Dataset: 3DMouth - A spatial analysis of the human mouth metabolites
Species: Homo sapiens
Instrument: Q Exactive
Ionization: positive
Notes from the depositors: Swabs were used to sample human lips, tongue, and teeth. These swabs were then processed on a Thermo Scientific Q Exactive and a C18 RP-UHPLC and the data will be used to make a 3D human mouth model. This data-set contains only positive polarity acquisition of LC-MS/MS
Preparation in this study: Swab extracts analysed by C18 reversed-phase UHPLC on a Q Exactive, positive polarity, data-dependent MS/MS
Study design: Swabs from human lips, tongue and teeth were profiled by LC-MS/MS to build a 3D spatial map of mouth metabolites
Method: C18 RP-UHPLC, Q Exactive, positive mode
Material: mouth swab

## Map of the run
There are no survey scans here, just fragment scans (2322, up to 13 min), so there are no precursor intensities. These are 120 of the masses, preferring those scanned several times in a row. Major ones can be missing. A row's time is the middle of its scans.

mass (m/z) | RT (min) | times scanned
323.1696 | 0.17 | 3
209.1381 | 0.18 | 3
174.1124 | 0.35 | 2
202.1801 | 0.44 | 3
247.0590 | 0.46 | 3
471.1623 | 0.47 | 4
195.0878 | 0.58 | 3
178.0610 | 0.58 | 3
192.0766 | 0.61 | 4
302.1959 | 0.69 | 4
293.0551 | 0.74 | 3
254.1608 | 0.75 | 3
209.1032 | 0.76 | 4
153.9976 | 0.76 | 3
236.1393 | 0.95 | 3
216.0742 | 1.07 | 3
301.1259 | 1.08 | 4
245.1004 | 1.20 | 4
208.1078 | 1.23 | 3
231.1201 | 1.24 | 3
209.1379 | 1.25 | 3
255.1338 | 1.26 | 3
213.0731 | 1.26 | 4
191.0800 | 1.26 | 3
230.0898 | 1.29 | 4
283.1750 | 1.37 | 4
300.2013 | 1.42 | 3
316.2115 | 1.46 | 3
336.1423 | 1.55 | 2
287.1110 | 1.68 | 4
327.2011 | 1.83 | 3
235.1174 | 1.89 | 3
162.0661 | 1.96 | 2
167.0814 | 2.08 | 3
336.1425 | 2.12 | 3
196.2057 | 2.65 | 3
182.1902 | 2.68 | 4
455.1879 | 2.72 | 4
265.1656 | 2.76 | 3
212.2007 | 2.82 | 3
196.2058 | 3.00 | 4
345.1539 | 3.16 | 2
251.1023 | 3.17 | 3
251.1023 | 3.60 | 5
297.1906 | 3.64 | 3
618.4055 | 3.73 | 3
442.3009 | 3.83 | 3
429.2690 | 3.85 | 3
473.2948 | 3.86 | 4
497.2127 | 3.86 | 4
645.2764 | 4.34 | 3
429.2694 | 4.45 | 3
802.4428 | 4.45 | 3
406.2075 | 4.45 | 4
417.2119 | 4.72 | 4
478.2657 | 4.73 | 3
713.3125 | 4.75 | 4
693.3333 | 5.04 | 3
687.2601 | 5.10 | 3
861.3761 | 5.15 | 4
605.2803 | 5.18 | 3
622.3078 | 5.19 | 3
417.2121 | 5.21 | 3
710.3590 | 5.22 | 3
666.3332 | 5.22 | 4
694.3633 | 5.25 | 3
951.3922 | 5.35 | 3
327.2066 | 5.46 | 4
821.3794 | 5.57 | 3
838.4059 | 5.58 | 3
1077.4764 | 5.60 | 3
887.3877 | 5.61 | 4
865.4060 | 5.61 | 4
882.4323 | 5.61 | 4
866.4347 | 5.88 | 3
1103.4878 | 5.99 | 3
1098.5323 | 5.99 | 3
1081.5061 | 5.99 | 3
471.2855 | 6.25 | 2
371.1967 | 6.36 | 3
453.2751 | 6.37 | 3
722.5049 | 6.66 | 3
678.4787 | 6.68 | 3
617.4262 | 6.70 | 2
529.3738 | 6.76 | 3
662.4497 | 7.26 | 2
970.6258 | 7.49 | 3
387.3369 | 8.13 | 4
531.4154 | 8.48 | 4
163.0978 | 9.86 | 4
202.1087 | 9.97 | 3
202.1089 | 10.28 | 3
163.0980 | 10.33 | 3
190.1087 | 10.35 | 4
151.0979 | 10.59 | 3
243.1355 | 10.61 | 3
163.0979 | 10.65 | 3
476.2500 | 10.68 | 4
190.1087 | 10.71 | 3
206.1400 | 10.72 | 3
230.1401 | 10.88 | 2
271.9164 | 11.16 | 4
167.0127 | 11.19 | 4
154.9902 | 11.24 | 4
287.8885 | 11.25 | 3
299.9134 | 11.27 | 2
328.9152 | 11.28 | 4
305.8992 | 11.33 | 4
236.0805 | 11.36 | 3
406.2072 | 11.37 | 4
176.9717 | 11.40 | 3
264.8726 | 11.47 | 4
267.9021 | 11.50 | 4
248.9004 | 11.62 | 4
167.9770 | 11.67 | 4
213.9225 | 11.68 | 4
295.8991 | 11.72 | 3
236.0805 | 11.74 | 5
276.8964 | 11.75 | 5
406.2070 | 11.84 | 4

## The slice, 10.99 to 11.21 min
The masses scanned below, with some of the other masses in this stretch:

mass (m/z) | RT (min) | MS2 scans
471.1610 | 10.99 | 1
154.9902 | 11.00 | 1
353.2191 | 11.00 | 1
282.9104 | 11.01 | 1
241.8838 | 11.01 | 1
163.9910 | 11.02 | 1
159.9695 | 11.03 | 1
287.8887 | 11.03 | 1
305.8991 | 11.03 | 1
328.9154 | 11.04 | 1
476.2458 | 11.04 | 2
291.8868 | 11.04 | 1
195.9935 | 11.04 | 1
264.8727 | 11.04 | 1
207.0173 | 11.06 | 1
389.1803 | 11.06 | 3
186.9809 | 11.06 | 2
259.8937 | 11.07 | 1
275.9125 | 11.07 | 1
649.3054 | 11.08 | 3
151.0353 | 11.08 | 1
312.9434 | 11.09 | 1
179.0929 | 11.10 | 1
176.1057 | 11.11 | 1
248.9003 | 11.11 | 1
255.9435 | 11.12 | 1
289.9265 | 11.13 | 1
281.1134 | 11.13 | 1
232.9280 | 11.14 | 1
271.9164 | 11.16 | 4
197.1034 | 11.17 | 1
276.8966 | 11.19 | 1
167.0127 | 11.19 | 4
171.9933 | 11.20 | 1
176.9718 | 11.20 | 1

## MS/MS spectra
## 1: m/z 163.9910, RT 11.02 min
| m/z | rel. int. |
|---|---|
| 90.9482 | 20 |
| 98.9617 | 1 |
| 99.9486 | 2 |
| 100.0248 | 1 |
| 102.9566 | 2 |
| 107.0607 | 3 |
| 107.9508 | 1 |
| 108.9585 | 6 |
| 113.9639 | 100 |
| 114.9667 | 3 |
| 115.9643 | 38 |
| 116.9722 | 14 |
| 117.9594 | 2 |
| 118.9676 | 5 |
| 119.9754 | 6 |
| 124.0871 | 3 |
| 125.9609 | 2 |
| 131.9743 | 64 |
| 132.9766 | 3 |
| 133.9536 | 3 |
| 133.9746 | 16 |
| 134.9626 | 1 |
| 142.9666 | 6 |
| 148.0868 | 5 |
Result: Reads as inorganic or metal-containing ion. Estimated probability 0.80.

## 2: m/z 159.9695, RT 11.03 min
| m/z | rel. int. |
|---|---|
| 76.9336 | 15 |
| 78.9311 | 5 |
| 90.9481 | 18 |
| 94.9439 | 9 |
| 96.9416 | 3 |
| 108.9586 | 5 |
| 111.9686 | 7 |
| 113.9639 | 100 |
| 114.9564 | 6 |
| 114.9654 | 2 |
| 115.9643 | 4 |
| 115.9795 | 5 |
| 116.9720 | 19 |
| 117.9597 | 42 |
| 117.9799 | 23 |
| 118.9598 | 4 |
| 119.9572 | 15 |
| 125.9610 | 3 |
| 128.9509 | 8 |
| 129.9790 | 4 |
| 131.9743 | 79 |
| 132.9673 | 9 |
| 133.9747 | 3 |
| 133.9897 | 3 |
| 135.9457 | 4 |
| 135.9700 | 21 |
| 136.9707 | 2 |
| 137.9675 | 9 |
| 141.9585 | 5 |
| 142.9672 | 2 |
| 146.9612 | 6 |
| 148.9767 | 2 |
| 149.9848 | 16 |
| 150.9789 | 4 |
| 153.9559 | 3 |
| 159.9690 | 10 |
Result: Reads as inorganic or metal-containing ion. Estimated probability 0.80.

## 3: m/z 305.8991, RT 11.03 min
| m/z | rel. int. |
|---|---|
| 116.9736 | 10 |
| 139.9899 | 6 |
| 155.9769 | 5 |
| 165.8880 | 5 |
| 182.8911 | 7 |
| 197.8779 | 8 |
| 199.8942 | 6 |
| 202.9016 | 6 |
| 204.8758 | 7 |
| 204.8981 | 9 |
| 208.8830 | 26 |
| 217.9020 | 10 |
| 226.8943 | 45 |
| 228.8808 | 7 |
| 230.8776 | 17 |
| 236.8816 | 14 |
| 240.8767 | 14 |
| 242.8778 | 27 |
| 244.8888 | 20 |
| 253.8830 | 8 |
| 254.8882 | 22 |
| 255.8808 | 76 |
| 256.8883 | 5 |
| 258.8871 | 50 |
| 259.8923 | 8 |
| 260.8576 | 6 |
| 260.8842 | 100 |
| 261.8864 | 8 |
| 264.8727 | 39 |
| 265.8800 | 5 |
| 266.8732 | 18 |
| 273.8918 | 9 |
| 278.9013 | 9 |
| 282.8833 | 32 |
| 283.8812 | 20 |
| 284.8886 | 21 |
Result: Reads as inorganic or metal-containing ion. Estimated probability 0.80.

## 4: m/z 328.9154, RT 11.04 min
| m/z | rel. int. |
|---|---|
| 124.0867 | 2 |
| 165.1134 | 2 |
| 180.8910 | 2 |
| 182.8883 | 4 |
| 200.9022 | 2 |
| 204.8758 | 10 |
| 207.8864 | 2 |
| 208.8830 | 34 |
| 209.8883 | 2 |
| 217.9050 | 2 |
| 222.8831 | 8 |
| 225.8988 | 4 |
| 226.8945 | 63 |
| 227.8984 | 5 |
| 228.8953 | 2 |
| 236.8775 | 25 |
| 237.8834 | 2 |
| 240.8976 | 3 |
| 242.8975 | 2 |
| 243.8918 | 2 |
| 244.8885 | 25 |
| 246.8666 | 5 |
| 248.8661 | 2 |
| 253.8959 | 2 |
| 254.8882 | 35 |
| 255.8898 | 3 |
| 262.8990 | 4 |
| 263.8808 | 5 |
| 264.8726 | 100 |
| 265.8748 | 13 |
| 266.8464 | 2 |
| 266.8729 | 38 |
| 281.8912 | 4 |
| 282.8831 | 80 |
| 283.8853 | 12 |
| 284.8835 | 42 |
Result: Reads as inorganic or metal-containing ion. Estimated probability 0.80.

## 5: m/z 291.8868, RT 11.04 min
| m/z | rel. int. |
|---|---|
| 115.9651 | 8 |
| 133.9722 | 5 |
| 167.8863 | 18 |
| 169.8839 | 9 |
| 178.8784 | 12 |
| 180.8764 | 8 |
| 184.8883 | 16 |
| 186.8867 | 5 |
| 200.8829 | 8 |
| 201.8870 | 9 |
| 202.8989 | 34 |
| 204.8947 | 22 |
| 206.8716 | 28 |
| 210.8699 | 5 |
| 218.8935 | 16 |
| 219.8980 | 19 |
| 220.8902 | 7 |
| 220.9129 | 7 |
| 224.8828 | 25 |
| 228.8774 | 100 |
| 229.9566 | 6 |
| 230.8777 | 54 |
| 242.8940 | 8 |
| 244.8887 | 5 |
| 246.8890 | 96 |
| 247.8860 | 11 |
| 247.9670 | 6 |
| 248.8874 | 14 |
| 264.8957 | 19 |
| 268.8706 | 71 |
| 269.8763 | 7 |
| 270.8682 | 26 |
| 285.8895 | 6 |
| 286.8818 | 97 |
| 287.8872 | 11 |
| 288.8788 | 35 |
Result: Reads as inorganic or metal-containing ion. Estimated probability 0.80.

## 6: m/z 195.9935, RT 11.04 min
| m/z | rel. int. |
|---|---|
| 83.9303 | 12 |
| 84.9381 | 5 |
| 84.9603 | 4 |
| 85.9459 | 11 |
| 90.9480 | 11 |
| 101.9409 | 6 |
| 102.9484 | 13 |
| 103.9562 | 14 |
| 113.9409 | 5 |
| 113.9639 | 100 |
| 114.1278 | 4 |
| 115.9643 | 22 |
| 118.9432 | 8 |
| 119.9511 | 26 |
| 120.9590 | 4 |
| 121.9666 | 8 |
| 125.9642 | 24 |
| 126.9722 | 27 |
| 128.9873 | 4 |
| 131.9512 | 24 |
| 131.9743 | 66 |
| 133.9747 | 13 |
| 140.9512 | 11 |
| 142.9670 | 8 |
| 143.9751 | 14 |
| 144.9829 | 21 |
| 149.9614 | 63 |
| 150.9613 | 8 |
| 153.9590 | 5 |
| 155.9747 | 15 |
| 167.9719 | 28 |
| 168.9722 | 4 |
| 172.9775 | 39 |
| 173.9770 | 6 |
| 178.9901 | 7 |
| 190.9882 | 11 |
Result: Reads as inorganic or metal-containing ion. Estimated probability 0.80.

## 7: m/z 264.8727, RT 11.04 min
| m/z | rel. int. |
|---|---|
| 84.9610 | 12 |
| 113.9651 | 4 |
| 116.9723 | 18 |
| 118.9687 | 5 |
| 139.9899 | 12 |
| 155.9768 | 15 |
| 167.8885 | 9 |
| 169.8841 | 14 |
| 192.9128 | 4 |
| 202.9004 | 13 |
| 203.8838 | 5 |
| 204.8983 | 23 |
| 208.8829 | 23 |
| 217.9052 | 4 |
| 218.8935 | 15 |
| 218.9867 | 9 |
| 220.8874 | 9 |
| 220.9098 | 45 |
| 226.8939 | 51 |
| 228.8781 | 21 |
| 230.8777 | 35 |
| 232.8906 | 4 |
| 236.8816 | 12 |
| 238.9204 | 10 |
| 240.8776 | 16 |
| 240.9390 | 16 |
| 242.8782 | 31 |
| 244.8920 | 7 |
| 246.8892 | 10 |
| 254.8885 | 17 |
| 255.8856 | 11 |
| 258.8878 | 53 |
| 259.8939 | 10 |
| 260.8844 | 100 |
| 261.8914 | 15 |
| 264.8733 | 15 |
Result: Reads as inorganic or metal-containing ion. Estimated probability 0.80.

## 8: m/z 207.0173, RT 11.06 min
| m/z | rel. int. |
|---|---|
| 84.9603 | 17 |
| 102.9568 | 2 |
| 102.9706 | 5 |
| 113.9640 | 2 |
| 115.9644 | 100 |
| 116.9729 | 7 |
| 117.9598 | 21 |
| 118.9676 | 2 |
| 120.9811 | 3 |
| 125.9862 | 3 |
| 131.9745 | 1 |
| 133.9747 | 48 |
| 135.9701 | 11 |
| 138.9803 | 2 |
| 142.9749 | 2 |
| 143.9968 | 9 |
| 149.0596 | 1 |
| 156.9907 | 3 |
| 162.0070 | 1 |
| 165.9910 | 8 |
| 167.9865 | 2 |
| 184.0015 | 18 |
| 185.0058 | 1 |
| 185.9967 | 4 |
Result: Reads as inorganic or metal-containing ion. Estimated probability 0.80.

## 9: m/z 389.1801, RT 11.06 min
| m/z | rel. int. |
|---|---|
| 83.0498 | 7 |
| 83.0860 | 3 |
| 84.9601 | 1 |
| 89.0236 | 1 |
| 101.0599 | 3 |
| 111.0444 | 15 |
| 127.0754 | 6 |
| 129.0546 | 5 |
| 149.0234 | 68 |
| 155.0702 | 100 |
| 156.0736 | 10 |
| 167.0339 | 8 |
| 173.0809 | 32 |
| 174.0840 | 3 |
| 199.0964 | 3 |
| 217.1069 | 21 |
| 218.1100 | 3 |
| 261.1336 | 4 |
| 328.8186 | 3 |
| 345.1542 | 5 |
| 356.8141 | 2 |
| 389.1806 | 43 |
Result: [M+H]+ of C18H28O9; best candidate, uncertain: 1,4,7,14,17-pentaoxacyclotricosane-8,13,18,23-tetrone, O=C1CCCCC(=O)OCCOC(=O)CCCCC(=O)OCCOCCO1. Estimated probability 0.65.
Annotated peaks: 83.0498 C5H7O+; 111.0444 C6H7O2+; 127.0754 C7H11O2+; 129.0546 C6H9O3+; 149.0234 C8H5O3+; 167.0339 C8H7O4+; 173.0809 C8H13O4+; 217.1069 C10H17O5+ (loss of C8H12O4); 345.1542 C16H25O8+ (loss of C2H4O); 389.1806 precursor
Chance of each structure for C18H28O9 [M+H]+: 1,4,7,14,17-pentaoxacyclotricosane-8,13,18,23-tetrone, O=C1CCCCC(=O)OCCOC(=O)CCCCC(=O)OCCOCCO1, p=65%; none of these, p=35%

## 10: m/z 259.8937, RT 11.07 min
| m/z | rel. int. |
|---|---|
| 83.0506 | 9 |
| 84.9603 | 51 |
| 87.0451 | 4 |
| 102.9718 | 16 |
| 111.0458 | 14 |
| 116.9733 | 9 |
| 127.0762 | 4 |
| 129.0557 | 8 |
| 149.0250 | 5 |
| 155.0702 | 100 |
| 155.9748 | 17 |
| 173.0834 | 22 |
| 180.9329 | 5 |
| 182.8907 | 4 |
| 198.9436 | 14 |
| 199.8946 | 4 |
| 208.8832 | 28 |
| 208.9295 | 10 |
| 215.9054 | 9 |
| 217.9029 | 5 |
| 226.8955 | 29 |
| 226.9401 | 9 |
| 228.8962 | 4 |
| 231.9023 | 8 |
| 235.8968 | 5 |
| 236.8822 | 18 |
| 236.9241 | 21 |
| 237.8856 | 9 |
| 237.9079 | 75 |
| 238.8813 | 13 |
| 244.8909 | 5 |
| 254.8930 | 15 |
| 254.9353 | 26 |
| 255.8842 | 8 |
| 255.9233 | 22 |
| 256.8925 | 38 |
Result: Reads as inorganic or metal-containing ion. Estimated probability 0.80.

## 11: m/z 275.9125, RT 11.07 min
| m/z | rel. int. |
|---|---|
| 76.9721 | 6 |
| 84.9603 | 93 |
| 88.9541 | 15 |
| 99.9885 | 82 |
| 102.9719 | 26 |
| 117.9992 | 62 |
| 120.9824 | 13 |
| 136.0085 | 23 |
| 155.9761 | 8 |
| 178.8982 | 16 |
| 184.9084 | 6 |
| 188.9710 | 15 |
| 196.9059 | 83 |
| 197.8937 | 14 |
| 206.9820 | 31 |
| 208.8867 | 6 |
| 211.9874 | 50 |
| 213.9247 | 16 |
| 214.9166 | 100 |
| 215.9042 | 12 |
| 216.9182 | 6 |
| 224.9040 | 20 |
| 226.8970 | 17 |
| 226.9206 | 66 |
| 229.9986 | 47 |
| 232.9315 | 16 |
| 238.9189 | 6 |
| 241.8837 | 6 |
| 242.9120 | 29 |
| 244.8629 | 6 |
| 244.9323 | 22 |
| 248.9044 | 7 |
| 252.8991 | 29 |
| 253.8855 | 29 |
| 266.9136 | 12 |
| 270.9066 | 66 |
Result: Reads as inorganic or metal-containing ion. Estimated probability 0.80.

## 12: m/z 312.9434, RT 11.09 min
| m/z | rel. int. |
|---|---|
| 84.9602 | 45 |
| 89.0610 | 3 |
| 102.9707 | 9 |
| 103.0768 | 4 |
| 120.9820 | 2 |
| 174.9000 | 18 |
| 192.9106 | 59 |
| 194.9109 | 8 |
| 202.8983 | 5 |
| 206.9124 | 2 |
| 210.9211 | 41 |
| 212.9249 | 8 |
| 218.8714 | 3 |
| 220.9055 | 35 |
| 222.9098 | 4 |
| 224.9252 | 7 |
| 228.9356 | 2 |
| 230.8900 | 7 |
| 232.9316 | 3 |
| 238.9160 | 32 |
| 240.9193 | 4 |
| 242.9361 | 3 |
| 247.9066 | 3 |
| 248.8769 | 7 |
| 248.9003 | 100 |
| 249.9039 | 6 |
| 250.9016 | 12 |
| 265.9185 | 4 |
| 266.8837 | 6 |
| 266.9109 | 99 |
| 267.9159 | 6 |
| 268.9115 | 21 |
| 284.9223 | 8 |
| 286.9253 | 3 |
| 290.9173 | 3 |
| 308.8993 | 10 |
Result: Reads as inorganic or metal-containing ion. Estimated probability 0.80.

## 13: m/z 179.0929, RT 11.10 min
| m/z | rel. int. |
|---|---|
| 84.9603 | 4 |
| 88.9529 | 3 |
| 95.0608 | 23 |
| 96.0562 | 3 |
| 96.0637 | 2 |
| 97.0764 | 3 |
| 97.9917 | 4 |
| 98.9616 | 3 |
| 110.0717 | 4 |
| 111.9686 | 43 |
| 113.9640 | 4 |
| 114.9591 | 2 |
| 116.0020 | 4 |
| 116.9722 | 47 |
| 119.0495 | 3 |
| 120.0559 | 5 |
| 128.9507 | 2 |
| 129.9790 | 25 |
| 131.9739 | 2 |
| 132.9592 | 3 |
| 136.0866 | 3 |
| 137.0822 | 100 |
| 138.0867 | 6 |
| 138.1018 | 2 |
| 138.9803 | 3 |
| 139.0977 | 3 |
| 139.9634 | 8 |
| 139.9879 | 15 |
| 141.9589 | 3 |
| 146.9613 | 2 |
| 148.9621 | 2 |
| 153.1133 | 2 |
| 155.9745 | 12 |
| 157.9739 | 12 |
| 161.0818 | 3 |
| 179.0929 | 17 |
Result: Best ion formula, uncertain: C8H11N4O+. This scan alone may not settle the call. Much of the strong signal is not assigned to this ion.

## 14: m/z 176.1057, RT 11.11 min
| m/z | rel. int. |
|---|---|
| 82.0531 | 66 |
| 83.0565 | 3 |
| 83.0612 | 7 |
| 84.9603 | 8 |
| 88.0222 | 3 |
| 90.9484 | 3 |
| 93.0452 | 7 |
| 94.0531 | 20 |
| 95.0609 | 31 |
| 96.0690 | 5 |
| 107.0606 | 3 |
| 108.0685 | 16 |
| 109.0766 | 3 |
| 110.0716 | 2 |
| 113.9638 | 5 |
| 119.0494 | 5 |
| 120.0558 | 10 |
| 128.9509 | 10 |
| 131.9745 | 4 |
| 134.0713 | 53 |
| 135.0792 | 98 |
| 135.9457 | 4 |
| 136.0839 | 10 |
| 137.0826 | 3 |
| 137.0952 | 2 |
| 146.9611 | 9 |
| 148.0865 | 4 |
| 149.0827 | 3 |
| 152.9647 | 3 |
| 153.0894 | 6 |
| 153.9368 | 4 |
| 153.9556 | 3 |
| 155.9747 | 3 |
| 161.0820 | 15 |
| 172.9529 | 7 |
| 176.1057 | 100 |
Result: Small ions: 134.0713 C7H8N3+, 83.0612 C4H7N2+.

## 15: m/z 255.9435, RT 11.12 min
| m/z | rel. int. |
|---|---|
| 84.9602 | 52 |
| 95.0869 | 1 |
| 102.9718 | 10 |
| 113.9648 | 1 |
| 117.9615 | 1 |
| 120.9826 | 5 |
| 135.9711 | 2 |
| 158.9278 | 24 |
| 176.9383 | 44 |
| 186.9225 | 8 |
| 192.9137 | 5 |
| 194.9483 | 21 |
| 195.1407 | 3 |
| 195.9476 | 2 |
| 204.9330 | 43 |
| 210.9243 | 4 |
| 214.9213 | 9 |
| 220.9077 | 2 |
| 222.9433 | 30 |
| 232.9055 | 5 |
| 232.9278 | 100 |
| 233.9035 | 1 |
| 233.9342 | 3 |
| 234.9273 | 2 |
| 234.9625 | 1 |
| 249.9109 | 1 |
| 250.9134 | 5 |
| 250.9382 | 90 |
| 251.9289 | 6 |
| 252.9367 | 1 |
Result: Reads as inorganic or metal-containing ion. Estimated probability 0.80.

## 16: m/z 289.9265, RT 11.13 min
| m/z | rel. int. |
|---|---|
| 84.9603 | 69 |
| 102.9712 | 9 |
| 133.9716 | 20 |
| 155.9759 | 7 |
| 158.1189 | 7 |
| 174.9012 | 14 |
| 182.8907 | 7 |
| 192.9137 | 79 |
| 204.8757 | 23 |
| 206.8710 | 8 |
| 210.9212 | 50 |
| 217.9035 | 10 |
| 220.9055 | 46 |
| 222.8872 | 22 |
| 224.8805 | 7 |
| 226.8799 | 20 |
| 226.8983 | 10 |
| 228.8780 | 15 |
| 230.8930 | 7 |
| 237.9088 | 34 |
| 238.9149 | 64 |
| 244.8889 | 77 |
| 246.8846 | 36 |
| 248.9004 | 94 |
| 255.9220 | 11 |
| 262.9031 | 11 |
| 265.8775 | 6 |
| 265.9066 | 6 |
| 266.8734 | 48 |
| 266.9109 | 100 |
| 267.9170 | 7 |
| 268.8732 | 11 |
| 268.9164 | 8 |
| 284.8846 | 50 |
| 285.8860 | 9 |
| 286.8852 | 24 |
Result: Reads as inorganic or metal-containing ion. Estimated probability 0.80.

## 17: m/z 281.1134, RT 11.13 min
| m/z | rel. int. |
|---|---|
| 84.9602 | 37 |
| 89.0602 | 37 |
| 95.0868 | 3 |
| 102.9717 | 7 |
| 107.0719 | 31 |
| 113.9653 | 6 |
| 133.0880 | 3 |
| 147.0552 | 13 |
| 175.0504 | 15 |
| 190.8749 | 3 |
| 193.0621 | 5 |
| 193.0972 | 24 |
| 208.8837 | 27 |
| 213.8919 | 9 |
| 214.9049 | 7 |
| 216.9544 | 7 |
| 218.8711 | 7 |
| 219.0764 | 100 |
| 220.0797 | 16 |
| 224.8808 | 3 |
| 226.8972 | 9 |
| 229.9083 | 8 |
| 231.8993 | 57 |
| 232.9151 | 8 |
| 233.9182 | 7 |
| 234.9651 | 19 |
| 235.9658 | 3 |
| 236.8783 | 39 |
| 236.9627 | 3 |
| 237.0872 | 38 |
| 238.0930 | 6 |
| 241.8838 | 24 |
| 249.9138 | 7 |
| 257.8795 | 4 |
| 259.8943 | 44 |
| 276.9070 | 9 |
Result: Best ion formula, uncertain: C13H17N2O5+. This spectrum alone may not be enough to confirm it. Much of the strong signal is not assigned to this ion.

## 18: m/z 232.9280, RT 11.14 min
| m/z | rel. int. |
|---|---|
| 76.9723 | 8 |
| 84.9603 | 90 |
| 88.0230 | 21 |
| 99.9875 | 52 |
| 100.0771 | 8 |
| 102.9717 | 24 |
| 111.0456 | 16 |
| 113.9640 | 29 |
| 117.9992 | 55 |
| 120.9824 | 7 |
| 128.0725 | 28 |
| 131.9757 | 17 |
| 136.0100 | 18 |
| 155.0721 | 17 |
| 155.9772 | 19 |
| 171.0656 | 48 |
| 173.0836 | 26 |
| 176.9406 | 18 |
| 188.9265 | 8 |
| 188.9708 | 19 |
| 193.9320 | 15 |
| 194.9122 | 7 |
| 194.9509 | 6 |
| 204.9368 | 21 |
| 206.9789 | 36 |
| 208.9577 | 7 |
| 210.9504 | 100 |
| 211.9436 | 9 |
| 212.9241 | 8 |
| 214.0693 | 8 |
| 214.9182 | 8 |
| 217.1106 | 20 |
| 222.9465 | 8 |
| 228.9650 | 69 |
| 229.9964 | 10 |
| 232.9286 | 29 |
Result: Reads as inorganic or metal-containing ion. Estimated probability 0.80.

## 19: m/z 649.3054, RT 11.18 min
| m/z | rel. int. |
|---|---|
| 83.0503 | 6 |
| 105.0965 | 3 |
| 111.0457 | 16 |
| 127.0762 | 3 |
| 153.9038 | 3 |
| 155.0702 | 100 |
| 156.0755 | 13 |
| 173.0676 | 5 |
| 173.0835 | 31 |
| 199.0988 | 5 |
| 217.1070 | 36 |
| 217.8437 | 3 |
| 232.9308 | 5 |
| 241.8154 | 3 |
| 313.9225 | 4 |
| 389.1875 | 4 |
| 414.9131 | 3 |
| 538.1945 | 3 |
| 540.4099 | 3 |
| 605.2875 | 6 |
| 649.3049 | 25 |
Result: Best ion formula, uncertain: C30H49O15+. Another ion of the same compound would help confirm this. Estimated probability 0.77.
Annotated peaks: 83.0503 C5H7O+; 217.1070 C10H17O5+; 649.3049 precursor

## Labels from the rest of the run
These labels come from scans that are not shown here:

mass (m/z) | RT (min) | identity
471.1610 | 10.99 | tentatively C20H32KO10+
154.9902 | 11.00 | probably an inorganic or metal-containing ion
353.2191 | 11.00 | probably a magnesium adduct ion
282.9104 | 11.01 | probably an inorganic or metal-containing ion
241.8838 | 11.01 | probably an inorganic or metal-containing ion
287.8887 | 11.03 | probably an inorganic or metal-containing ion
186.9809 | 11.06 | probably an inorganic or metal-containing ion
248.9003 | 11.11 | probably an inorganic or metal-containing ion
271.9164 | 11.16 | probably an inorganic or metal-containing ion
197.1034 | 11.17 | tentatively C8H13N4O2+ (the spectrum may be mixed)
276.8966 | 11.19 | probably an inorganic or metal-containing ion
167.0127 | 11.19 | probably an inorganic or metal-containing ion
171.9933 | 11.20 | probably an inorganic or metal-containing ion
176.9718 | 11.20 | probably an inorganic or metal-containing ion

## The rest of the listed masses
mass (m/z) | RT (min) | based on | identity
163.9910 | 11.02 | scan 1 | probably an inorganic or metal-containing ion
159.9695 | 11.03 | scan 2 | probably an inorganic or metal-containing ion
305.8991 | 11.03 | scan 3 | probably an inorganic or metal-containing ion
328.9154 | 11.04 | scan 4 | probably an inorganic or metal-containing ion
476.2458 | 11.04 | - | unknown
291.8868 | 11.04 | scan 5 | probably an inorganic or metal-containing ion
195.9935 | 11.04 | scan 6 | probably an inorganic or metal-containing ion
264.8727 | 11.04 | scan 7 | probably an inorganic or metal-containing ion
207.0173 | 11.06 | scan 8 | probably an inorganic or metal-containing ion
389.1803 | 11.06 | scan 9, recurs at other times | tentatively 1,4,7,14,17-pentaoxacyclotricosane-8,13,18,23-tetrone, C18H28O9 [M+H]+, usually a lab contaminant (perhaps background, or a peak's tail)
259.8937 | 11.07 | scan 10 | probably an inorganic or metal-containing ion
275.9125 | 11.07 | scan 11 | probably an inorganic or metal-containing ion
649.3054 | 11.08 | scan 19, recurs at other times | tentatively C30H49O15+ (perhaps background, or a peak's tail)
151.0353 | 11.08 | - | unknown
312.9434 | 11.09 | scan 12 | probably an inorganic or metal-containing ion
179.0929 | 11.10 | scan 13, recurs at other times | tentatively C8H11N4O+ (the spectrum may be mixed) (perhaps background, or a peak's tail)
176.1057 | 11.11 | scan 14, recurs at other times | unknown (perhaps background, or a peak's tail)
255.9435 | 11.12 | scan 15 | probably an inorganic or metal-containing ion
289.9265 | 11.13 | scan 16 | probably an inorganic or metal-containing ion
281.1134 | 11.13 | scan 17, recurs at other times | tentatively C13H17N2O5+ (the spectrum may be mixed) (perhaps background, or a peak's tail)
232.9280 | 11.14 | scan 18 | probably an inorganic or metal-containing ion